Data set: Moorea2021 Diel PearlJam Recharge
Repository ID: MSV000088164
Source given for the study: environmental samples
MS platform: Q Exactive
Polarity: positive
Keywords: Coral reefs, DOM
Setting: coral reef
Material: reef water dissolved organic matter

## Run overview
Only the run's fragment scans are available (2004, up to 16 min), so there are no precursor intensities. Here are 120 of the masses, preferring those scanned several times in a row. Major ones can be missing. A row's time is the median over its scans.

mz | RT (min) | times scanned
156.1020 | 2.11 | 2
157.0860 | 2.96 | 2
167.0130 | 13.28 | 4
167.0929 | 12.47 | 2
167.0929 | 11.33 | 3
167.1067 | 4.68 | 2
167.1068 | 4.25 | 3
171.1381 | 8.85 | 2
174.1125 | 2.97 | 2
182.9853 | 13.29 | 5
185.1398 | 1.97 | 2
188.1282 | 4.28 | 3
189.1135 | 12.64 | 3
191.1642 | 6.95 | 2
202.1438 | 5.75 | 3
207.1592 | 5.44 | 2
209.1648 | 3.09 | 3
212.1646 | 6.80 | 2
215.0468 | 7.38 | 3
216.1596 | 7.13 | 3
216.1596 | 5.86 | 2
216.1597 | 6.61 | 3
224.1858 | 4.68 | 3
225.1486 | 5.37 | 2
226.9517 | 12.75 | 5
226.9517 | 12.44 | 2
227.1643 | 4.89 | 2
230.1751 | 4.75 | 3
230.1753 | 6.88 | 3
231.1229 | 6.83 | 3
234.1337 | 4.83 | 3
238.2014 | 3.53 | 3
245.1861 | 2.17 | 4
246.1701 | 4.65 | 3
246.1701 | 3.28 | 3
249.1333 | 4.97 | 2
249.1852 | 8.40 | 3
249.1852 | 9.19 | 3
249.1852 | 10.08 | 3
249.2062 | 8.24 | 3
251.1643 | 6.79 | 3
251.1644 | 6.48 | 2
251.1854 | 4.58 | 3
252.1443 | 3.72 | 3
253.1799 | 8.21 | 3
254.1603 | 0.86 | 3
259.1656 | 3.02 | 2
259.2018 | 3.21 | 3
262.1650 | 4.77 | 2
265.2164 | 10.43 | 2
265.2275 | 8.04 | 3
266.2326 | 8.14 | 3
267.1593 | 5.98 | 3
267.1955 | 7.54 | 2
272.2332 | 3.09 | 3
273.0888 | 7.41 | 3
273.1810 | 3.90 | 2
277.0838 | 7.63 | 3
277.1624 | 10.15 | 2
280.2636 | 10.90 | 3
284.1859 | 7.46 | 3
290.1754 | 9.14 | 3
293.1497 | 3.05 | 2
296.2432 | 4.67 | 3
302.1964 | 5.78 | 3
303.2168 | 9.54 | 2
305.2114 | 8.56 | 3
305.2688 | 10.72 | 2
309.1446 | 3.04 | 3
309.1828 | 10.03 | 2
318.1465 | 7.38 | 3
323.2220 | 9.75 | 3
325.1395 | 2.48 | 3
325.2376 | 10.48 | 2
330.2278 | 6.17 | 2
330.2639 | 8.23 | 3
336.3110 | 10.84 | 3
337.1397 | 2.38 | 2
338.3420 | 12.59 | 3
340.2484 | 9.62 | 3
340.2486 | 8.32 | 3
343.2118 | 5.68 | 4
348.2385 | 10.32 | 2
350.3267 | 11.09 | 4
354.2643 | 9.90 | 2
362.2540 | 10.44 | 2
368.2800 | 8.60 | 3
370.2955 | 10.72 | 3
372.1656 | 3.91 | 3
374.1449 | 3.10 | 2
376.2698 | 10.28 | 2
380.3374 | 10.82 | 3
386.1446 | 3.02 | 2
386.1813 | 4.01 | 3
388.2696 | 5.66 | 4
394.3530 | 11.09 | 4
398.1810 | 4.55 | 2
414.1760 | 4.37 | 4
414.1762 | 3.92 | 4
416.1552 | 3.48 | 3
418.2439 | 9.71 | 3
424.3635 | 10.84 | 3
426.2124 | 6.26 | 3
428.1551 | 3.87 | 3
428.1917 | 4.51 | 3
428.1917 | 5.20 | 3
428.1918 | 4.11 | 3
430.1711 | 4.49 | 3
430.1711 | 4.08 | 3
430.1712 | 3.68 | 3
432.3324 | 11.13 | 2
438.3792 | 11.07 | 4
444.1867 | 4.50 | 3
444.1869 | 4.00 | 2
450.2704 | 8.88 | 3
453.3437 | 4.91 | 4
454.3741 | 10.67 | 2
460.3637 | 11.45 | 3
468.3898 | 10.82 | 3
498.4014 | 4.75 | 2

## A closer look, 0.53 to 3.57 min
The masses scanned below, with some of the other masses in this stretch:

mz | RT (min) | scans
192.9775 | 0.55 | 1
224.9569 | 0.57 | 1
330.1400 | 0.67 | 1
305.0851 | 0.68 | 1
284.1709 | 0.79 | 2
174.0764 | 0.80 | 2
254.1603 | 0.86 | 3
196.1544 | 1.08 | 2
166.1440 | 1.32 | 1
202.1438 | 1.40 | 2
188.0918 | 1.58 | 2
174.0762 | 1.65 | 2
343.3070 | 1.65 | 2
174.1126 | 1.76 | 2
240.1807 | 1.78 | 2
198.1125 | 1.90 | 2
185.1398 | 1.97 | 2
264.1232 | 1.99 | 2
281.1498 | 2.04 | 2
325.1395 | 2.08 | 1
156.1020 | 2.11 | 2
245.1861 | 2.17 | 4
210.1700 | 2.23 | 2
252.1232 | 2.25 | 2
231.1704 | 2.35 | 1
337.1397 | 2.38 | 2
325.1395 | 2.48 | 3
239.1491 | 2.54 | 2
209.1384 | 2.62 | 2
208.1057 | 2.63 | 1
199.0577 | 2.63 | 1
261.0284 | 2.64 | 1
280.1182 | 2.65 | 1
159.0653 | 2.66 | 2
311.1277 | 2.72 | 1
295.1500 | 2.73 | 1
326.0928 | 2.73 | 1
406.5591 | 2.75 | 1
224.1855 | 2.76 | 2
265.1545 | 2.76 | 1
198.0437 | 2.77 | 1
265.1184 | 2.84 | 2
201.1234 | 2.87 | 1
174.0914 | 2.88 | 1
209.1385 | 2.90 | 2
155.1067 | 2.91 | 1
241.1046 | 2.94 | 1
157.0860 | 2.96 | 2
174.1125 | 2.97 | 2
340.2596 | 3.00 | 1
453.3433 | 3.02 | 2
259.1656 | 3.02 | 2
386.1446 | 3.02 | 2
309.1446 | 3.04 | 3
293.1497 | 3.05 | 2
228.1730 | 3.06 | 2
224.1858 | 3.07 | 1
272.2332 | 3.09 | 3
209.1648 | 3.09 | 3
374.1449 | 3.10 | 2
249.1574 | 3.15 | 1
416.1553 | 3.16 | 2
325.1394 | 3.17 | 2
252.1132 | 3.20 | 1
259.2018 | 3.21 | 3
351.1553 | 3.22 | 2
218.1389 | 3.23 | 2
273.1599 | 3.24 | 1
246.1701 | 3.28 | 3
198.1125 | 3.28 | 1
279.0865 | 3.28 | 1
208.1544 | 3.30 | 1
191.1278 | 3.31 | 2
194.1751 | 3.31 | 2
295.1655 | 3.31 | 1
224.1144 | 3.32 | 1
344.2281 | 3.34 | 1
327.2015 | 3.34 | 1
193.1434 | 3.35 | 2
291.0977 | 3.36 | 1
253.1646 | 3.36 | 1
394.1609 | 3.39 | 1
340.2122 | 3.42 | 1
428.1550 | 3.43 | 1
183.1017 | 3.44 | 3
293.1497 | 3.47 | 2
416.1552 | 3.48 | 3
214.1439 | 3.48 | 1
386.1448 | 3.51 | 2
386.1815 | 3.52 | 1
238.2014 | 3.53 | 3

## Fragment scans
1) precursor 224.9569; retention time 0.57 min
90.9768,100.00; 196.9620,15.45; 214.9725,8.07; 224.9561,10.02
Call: Likely inorganic or metal-containing ion.

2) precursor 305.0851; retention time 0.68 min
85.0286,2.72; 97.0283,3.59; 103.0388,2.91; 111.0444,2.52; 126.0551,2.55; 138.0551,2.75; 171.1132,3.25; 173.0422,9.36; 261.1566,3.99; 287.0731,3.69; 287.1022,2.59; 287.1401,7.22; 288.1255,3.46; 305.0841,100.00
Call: Tentative composition C10H18NaO9+. This ion alone may not settle the call.

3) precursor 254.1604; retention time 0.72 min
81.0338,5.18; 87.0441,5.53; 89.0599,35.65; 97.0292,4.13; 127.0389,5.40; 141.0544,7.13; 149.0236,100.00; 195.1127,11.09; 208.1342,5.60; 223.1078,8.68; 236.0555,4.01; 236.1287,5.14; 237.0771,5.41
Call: By mass alone: 89.0599 C4H9O2+. No confident formula. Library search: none.

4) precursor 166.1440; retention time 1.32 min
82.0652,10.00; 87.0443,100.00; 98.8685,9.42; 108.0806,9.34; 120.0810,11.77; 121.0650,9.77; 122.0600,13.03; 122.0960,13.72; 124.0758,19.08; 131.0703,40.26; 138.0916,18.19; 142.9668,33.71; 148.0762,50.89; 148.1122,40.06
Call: No confident formula. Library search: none.

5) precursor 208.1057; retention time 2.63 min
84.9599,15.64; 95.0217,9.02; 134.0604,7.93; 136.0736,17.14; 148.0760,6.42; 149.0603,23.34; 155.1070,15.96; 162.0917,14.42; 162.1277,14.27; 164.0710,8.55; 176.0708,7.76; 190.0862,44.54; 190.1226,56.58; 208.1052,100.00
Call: The ion is C8H15N3NaO2+. This ion alone may not settle the call.

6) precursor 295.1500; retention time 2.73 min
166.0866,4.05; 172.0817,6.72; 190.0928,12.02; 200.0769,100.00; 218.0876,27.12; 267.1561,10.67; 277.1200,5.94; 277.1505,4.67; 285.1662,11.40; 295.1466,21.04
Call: Tentative composition C11H23N2O7+. The call may need more than this one scan.
Peak assignments: 267.1561 C10H23N2O6+ loss of CO; 200.0769 C5H14NO7+ loss of C6H9N; 166.0866 C9H12NO2+

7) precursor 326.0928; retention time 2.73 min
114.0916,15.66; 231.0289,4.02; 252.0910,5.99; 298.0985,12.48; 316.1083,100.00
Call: Losses from the precursor: CO to 298.0985. By mass alone: 114.0916 C6H12NO+. No confident formula. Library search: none.

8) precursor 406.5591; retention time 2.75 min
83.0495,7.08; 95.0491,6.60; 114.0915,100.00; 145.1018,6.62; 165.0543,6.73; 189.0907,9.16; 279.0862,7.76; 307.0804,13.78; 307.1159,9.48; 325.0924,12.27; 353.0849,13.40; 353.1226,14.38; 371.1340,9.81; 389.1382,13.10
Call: By mass alone: 145.1018 C11H13+, 114.0915 C6H12NO+, 95.0491 C6H7O+, 83.0495 C5H7O+. No confident formula. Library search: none.

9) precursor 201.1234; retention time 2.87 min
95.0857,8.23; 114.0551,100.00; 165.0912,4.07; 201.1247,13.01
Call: Ion C9H17N2O3+, likely [M+H]+ of C9H16N2O3; structure open.
Peak assignments: 201.1247 C9H17N2O3+ (precursor); 114.0551 C5H8NO2+ loss of C4H9NO; 95.0857 C7H11+
Candidates for C9H16N2O3 [M+H]+, with the chance of each: dimorpholin-4-ylmethanone, O=C(N1CCOCC1)N1CCOCC1 (46%); none of these (54%)

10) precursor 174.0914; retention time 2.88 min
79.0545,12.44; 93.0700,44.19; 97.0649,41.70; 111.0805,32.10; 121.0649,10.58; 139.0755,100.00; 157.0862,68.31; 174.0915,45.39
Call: Tentative composition C11H12NO+.

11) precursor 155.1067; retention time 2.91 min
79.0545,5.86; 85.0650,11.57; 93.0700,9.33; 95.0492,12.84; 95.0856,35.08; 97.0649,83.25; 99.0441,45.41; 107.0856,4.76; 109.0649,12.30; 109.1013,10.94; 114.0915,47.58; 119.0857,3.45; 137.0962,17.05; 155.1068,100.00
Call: Ion C9H15O2+, likely [M+H]+ of C9H14O2; structure open.
Peak assignments: 155.1068 C9H15O2+ (precursor); 137.0962 C9H13O+ loss of H2O; 119.0857 C9H11+ loss of 2 H2O; 109.1013 C8H13+ loss of CH2O2; 109.0649 C7H9O+ loss of C2H6O; 107.0856 C8H11+ loss of CH4O2; 99.0441 C5H7O2+ loss of C4H8; 97.0649 C6H9O+ loss of C3H6O; 95.0856 C7H11+ loss of C2H4O2; 95.0492 C6H7O+ loss of C3H8O; 93.0700 C7H9+ loss of C2H6O2; 85.0650 C5H9O+ loss of C4H6O; 79.0545 C6H7+ loss of C3H8O2

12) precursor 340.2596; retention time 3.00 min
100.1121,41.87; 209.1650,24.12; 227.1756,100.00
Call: Tentative composition C18H34N3O3+.
Peak assignments: 227.1756 C12H23N2O2+; 209.1650 C12H21N2O+; 100.1121 C6H14N+
Candidates for C18H33N3O3 [M+H]+, with the chance of each: O=C1CCCCCNC(=O)CCCCC(=O)NCCCCCCN1 (in silico) (11%); O=C1CCCCCNC(=O)CCCCCNC(=O)CCCCCN1 (9%); none of these (80%)

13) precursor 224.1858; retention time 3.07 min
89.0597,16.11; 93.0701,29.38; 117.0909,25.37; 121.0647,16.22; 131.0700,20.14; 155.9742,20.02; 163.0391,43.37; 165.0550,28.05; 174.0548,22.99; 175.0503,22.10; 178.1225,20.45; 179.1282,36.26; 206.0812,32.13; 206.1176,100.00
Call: Tentative composition C10H26NO4+. The call may need more than this one scan.

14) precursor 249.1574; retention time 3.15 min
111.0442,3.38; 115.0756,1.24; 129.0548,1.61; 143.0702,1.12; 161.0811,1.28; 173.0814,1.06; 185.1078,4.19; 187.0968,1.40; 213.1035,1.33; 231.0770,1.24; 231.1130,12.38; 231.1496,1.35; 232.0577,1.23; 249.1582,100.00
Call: The ion is C12H22N2NaO2+. This ion alone may not settle the call.

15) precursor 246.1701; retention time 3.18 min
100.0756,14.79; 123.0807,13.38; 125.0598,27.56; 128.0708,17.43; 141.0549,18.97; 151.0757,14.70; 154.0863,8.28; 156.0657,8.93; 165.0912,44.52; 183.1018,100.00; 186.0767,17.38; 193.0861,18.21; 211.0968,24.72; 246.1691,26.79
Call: Tentative composition C12H24NO4+.
Peak assignments: 246.1691 C12H24NO4+ (precursor); 183.1018 C10H15O3+; 165.0912 C10H13O2+; 151.0757 C9H11O2+; 125.0598 C7H9O2+; 123.0807 C8H11O+

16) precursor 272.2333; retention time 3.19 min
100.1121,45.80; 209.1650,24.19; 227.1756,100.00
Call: Tentative composition C14H30N3O2+. This scan alone may not settle the call.
Peak assignments: 227.1756 C12H23N2O2+ loss of C2H7N; 209.1650 C12H21N2O+; 100.1121 C6H14N+

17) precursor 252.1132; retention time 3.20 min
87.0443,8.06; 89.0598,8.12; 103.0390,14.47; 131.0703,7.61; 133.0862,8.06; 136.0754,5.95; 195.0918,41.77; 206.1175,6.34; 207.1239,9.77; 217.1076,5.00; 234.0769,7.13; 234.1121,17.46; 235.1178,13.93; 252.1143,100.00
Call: By mass alone: 136.0754 C8H10NO+, 133.0862 C6H13O3+. No confident formula. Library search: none.

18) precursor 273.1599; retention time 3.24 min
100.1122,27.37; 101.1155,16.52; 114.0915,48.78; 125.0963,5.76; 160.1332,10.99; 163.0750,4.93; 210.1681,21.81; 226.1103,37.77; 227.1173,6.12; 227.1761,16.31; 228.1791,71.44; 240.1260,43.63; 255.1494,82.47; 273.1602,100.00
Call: Tentative composition C16H21N2O2+. This scan alone may not settle the call.
Peak assignments: 273.1602 C16H21N2O2+ (precursor); 255.1494 C16H19N2O+ loss of H2O; 240.1260 C15H16N2O+•; 227.1173 C14H15N2O+ loss of C2H6O; 226.1103 C14H14N2O+•; 163.0750 C10H11O2+; 125.0963 C8H13O+; 114.0915 C6H12NO+; 100.1122 C6H14N+

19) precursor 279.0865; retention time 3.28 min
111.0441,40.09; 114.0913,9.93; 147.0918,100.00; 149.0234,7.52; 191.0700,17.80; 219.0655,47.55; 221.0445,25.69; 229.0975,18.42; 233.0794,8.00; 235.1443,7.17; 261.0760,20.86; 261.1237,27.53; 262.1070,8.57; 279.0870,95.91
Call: Tentative composition C14H15O6+.
Peak assignments: 279.0870 C14H15O6+ (precursor); 261.0760 C14H13O5+ loss of H2O; 221.0445 C11H9O5+ loss of C3H6O; 219.0655 C12H11O4+ loss of C2H4O2; 191.0700 C11H11O3+ loss of C3H4O3; 149.0234 C8H5O3+; 111.0441 C6H7O2+

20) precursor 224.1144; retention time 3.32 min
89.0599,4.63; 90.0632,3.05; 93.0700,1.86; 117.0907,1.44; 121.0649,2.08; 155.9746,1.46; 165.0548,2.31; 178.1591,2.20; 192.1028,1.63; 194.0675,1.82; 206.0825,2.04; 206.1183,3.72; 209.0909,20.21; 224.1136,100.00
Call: Ion C9H14N5O2+, likely [M+H]+ of C9H13N5O2; structure open.
Peak assignments: 224.1136 C9H14N5O2+ (precursor); 209.0909 C8H11N5O2+•; 194.0675 C7H8N5O2+ loss of C2H6

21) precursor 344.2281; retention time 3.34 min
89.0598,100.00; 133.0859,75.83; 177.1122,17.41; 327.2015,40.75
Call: [M+NH4]+ of C14H30O8: heptaethylene glycol, OCCOCCOCCOCCOCCOCCOCCO.
Peak assignments: 327.2015 C14H31O8+ loss of NH3; 177.1122 C8H17O4+ (piece *CCOCCOCCOCCO); 133.0859 C6H13O3+ (piece *CCOCCOCCO); 89.0598 C4H9O2+ (piece *CCOCCO)
Candidates for C14H30O8 [M+NH4]+, with the chance of each: heptaethylene glycol, OCCOCCOCCOCCOCCOCCOCCO (96%); none of these (4%)

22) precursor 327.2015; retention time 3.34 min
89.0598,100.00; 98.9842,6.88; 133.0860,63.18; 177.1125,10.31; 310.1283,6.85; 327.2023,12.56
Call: Elutes with scan 21, and the two masses fit one molecule, C14H30O8, as [M+NH4]+ there and [M+H]+ here. Tentatively heptaethylene glycol, OCCOCCOCCOCCOCCOCCOCCO or a related isomer (C14H30O8, [M+H]+).
Peak assignments: 327.2023 C14H31O8+ (precursor); 177.1125 C8H17O4+; 133.0860 C6H13O3+; 89.0598 C4H9O2+
Candidates for C14H30O8 [M+H]+, with the chance of each: heptaethylene glycol, OCCOCCOCCOCCOCCOCCOCCO (14%); none of these (86%)

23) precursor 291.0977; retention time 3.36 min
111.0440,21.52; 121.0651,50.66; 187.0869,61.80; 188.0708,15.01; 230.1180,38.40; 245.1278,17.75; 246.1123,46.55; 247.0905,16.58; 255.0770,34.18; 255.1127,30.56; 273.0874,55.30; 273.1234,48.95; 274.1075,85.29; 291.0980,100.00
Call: Ion C14H15N2O5+, likely [M+H]+ of C14H14N2O5; structure open.

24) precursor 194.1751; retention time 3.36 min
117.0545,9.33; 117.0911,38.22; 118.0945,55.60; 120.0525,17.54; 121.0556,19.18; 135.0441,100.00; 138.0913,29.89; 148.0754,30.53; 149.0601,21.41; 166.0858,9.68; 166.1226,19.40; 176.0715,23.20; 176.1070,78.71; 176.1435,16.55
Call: No confident formula. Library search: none.

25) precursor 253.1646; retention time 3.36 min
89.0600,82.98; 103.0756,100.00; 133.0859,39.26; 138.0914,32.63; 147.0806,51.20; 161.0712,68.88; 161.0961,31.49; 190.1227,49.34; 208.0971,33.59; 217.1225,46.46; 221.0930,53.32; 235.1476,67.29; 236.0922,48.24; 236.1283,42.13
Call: By mass alone: 138.0914 C8H12NO+, 133.0859 C6H13O3+, 103.0756 C5H11O2+, 89.0600 C4H9O2+. No confident formula. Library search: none.

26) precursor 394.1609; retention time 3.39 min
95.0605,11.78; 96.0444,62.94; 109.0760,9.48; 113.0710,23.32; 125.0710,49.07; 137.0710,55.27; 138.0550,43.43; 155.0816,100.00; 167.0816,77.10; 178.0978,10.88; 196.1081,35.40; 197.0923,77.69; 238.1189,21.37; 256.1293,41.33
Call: Tentative composition C18H24N3O7+.
Peak assignments: 256.1293 C11H18N3O4+; 238.1189 C11H16N3O3+; 197.0923 C9H13N2O3+; 196.1081 C9H14N3O2+; 178.0978 C9H12N3O+; 167.0816 C8H11N2O2+; 155.0816 C7H11N2O2+; 138.0550 C7H8NO2+; 137.0710 C7H9N2O+; 125.0710 C6H9N2O+; 113.0710 C5H9N2O+; 109.0760 C6H9N2+; 96.0444 C5H6NO+; 95.0605 C5H7N2+

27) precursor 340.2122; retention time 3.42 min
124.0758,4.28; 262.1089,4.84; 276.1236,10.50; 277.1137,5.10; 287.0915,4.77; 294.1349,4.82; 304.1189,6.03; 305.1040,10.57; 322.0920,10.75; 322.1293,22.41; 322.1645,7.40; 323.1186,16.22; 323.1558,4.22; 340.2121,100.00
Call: By mass alone: 124.0758 C7H10NO+. No confident formula. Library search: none.

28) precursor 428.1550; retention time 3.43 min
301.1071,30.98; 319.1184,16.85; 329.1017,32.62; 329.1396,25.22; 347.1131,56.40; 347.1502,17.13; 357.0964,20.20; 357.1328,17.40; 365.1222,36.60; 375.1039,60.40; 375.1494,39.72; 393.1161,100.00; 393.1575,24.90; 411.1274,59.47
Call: Ion C19H26NO10+, likely [M+NH4]+ of C19H22O10; structure open.
Peak assignments: 365.1222 C18H21O8+ loss of CH5NO2; 357.0964 C19H17O7+; 347.1131 C18H19O7+; 329.1017 C18H17O6+; 319.1184 C17H19O6+; 301.1071 C17H17O5+

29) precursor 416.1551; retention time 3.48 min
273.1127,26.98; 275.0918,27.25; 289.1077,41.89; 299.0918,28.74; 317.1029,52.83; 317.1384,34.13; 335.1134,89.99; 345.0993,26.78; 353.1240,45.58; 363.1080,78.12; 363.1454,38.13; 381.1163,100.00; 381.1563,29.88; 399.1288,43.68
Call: Ion C18H26NO10+, likely [M+NH4]+ of C18H22O10; structure open.
Peak assignments: 399.1288 C18H23O10+ loss of NH3; 363.1080 C18H19O8+ loss of 2 H2O + NH3; 353.1240 C17H21O8+ loss of CH5NO2; 335.1134 C17H19O7+; 317.1029 C17H17O6+; 299.0918 C17H15O5+; 289.1077 C16H17O5+; 275.0918 C15H15O5+; 273.1127 C16H17O4+

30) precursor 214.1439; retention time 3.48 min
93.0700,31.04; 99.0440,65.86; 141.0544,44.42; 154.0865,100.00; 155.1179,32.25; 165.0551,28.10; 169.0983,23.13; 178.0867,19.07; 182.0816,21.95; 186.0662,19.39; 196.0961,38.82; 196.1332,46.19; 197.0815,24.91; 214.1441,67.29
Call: Ion C11H20NO3+, likely [M+H]+ of C11H19NO3; structure open.
Peak assignments: 214.1441 C11H20NO3+ (precursor); 196.1332 C11H18NO2+ loss of H2O; 154.0865 C8H12NO2+ loss of C3H8O; 141.0544 C7H9O3+ loss of C4H11N; 99.0440 C5H7O2+; 93.0700 C7H9+

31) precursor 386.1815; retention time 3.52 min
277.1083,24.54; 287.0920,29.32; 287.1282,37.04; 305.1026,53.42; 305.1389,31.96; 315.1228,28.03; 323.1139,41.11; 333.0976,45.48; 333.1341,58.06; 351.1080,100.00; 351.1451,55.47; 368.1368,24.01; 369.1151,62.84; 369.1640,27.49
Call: Ion C18H28NO8+, likely [M+NH4]+ of C18H24O8; structure open.
Peak assignments: 351.1451 C18H23O7+ loss of H2O + NH3; 333.1341 C18H21O6+ loss of 2 H2O + NH3; 323.1139 C16H19O7+; 315.1228 C18H19O5+; 305.1389 C17H21O5+; 305.1026 C16H17O6+; 287.1282 C17H19O4+; 287.0920 C16H15O5+; 277.1083 C15H17O5+

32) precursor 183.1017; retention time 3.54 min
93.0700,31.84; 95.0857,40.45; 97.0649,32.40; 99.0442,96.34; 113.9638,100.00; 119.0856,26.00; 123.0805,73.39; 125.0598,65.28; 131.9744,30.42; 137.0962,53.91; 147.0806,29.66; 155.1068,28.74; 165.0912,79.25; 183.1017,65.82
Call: Ion C10H15O3+, likely [M+H]+ of C10H14O3; structure open.
Peak assignments: 183.1017 C10H15O3+ (precursor); 165.0912 C10H13O2+ loss of H2O; 155.1068 C9H15O2+ loss of CO; 147.0806 C10H11O+ loss of 2 H2O; 137.0962 C9H13O+ loss of CH2O2; 125.0598 C7H9O2+ loss of C3H6O; 123.0805 C8H11O+ loss of C2H4O2; 119.0856 C9H11+ loss of CH2O2 + H2O; 99.0442 C5H7O2+ loss of C5H8O; 97.0649 C6H9O+ loss of C4H6O2; 95.0857 C7H11+ loss of C3H4O3; 93.0700 C7H9+ loss of C3H6O3

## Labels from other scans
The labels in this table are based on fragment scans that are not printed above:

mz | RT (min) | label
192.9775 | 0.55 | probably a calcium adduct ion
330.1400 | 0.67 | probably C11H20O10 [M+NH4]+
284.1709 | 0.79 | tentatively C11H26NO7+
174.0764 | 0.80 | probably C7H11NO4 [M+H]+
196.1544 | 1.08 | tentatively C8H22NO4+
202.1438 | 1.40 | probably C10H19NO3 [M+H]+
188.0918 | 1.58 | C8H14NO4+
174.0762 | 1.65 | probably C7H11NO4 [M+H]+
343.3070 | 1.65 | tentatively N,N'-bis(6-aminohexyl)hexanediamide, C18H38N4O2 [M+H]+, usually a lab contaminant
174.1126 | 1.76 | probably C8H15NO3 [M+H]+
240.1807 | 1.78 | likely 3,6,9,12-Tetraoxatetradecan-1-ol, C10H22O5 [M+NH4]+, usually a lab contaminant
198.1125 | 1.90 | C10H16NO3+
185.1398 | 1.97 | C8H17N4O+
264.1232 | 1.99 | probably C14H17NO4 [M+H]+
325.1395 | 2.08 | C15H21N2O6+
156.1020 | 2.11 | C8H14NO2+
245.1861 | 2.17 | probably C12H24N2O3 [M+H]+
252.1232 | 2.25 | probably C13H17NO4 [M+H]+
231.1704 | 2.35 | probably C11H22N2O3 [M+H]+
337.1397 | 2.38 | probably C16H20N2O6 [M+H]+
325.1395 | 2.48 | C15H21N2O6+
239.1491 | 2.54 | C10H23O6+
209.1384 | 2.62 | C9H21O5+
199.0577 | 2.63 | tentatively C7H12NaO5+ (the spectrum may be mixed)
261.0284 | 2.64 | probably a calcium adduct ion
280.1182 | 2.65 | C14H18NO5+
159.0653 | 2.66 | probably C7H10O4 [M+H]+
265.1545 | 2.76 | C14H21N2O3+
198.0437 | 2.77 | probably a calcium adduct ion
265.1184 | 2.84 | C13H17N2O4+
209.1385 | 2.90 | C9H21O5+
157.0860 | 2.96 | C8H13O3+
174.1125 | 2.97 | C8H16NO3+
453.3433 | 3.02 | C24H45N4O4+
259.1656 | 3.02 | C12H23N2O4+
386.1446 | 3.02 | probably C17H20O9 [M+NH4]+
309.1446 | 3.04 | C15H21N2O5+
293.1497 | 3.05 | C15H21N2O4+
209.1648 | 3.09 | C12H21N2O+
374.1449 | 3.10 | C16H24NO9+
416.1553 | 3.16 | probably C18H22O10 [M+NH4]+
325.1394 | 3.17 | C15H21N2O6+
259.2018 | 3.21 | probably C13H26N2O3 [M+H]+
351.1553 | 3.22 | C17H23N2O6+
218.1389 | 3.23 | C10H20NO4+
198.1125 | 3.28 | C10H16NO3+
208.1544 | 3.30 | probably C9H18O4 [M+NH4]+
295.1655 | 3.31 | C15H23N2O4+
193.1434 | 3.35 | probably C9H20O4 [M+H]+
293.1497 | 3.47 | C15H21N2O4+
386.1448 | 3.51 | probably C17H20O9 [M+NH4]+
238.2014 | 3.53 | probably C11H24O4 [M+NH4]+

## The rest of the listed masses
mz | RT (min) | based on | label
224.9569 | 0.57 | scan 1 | probably an inorganic or metal-containing ion
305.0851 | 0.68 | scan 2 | tentatively C10H18NaO9+
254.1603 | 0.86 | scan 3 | unassigned
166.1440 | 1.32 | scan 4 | unassigned
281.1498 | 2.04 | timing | probably [M+NH4]+ of the molecule that gives 264.1232 (C14H17NO4)
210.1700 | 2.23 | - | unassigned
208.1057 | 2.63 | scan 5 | probably C8H15N3NaO2+
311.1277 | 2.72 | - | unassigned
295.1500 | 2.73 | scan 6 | tentatively C11H23N2O7+
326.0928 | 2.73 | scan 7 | unassigned
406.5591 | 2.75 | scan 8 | unassigned
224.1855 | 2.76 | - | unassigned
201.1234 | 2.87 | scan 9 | probably C9H16N2O3 [M+H]+
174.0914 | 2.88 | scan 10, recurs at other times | tentatively C11H12NO+ (perhaps background, or a peak's tail)
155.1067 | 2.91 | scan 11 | probably C9H14O2 [M+H]+
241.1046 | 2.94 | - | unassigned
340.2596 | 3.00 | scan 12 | tentatively C18H34N3O3+
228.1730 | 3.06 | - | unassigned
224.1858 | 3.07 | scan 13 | tentatively C10H26NO4+
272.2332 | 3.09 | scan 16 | tentatively C14H30N3O2+
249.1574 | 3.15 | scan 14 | probably C12H22N2NaO2+
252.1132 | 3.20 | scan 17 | unassigned
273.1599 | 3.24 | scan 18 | tentatively C16H21N2O2+
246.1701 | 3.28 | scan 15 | tentatively C12H24NO4+
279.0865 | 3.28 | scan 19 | tentatively C14H15O6+
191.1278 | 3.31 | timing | probably [M+H]+ of the molecule that gives 208.1544 (C9H18O4)
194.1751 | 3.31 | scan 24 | unassigned
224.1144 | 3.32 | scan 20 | probably C9H13N5O2 [M+H]+
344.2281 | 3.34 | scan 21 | heptaethylene glycol, C14H30O8 [M+NH4]+, usually a lab contaminant
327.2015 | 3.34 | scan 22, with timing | probably [M+H]+ of the molecule that gives 344.2281 (heptaethylene glycol), usually a lab contaminant
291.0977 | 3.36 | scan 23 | probably C14H14N2O5 [M+H]+
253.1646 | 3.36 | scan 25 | unassigned
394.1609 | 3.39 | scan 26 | tentatively C18H24N3O7+
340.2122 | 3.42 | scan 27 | unassigned
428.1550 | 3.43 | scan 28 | probably C19H22O10 [M+NH4]+
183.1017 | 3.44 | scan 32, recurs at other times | probably C10H14O3 [M+H]+ (perhaps background, or a peak's tail)
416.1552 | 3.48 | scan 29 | probably C18H22O10 [M+NH4]+
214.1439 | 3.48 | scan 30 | probably C11H19NO3 [M+H]+
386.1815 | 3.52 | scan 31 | probably C18H24O8 [M+NH4]+

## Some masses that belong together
- At 1.99 min, 2 masses probably come from one molecule, C14H17NO4: 264.1232 [M+H]+ and 281.1498 [M+NH4]+.
- At 3.30 min, 2 masses probably come from one molecule, C9H18O4: 208.1544 [M+NH4]+ and 191.1278 [M+H]+.
- At 3.34 min, 2 masses probably come from one molecule, heptaethylene glycol (C14H30O8), usually a lab contaminant: 344.2281 [M+NH4]+ and 327.2015 [M+H]+.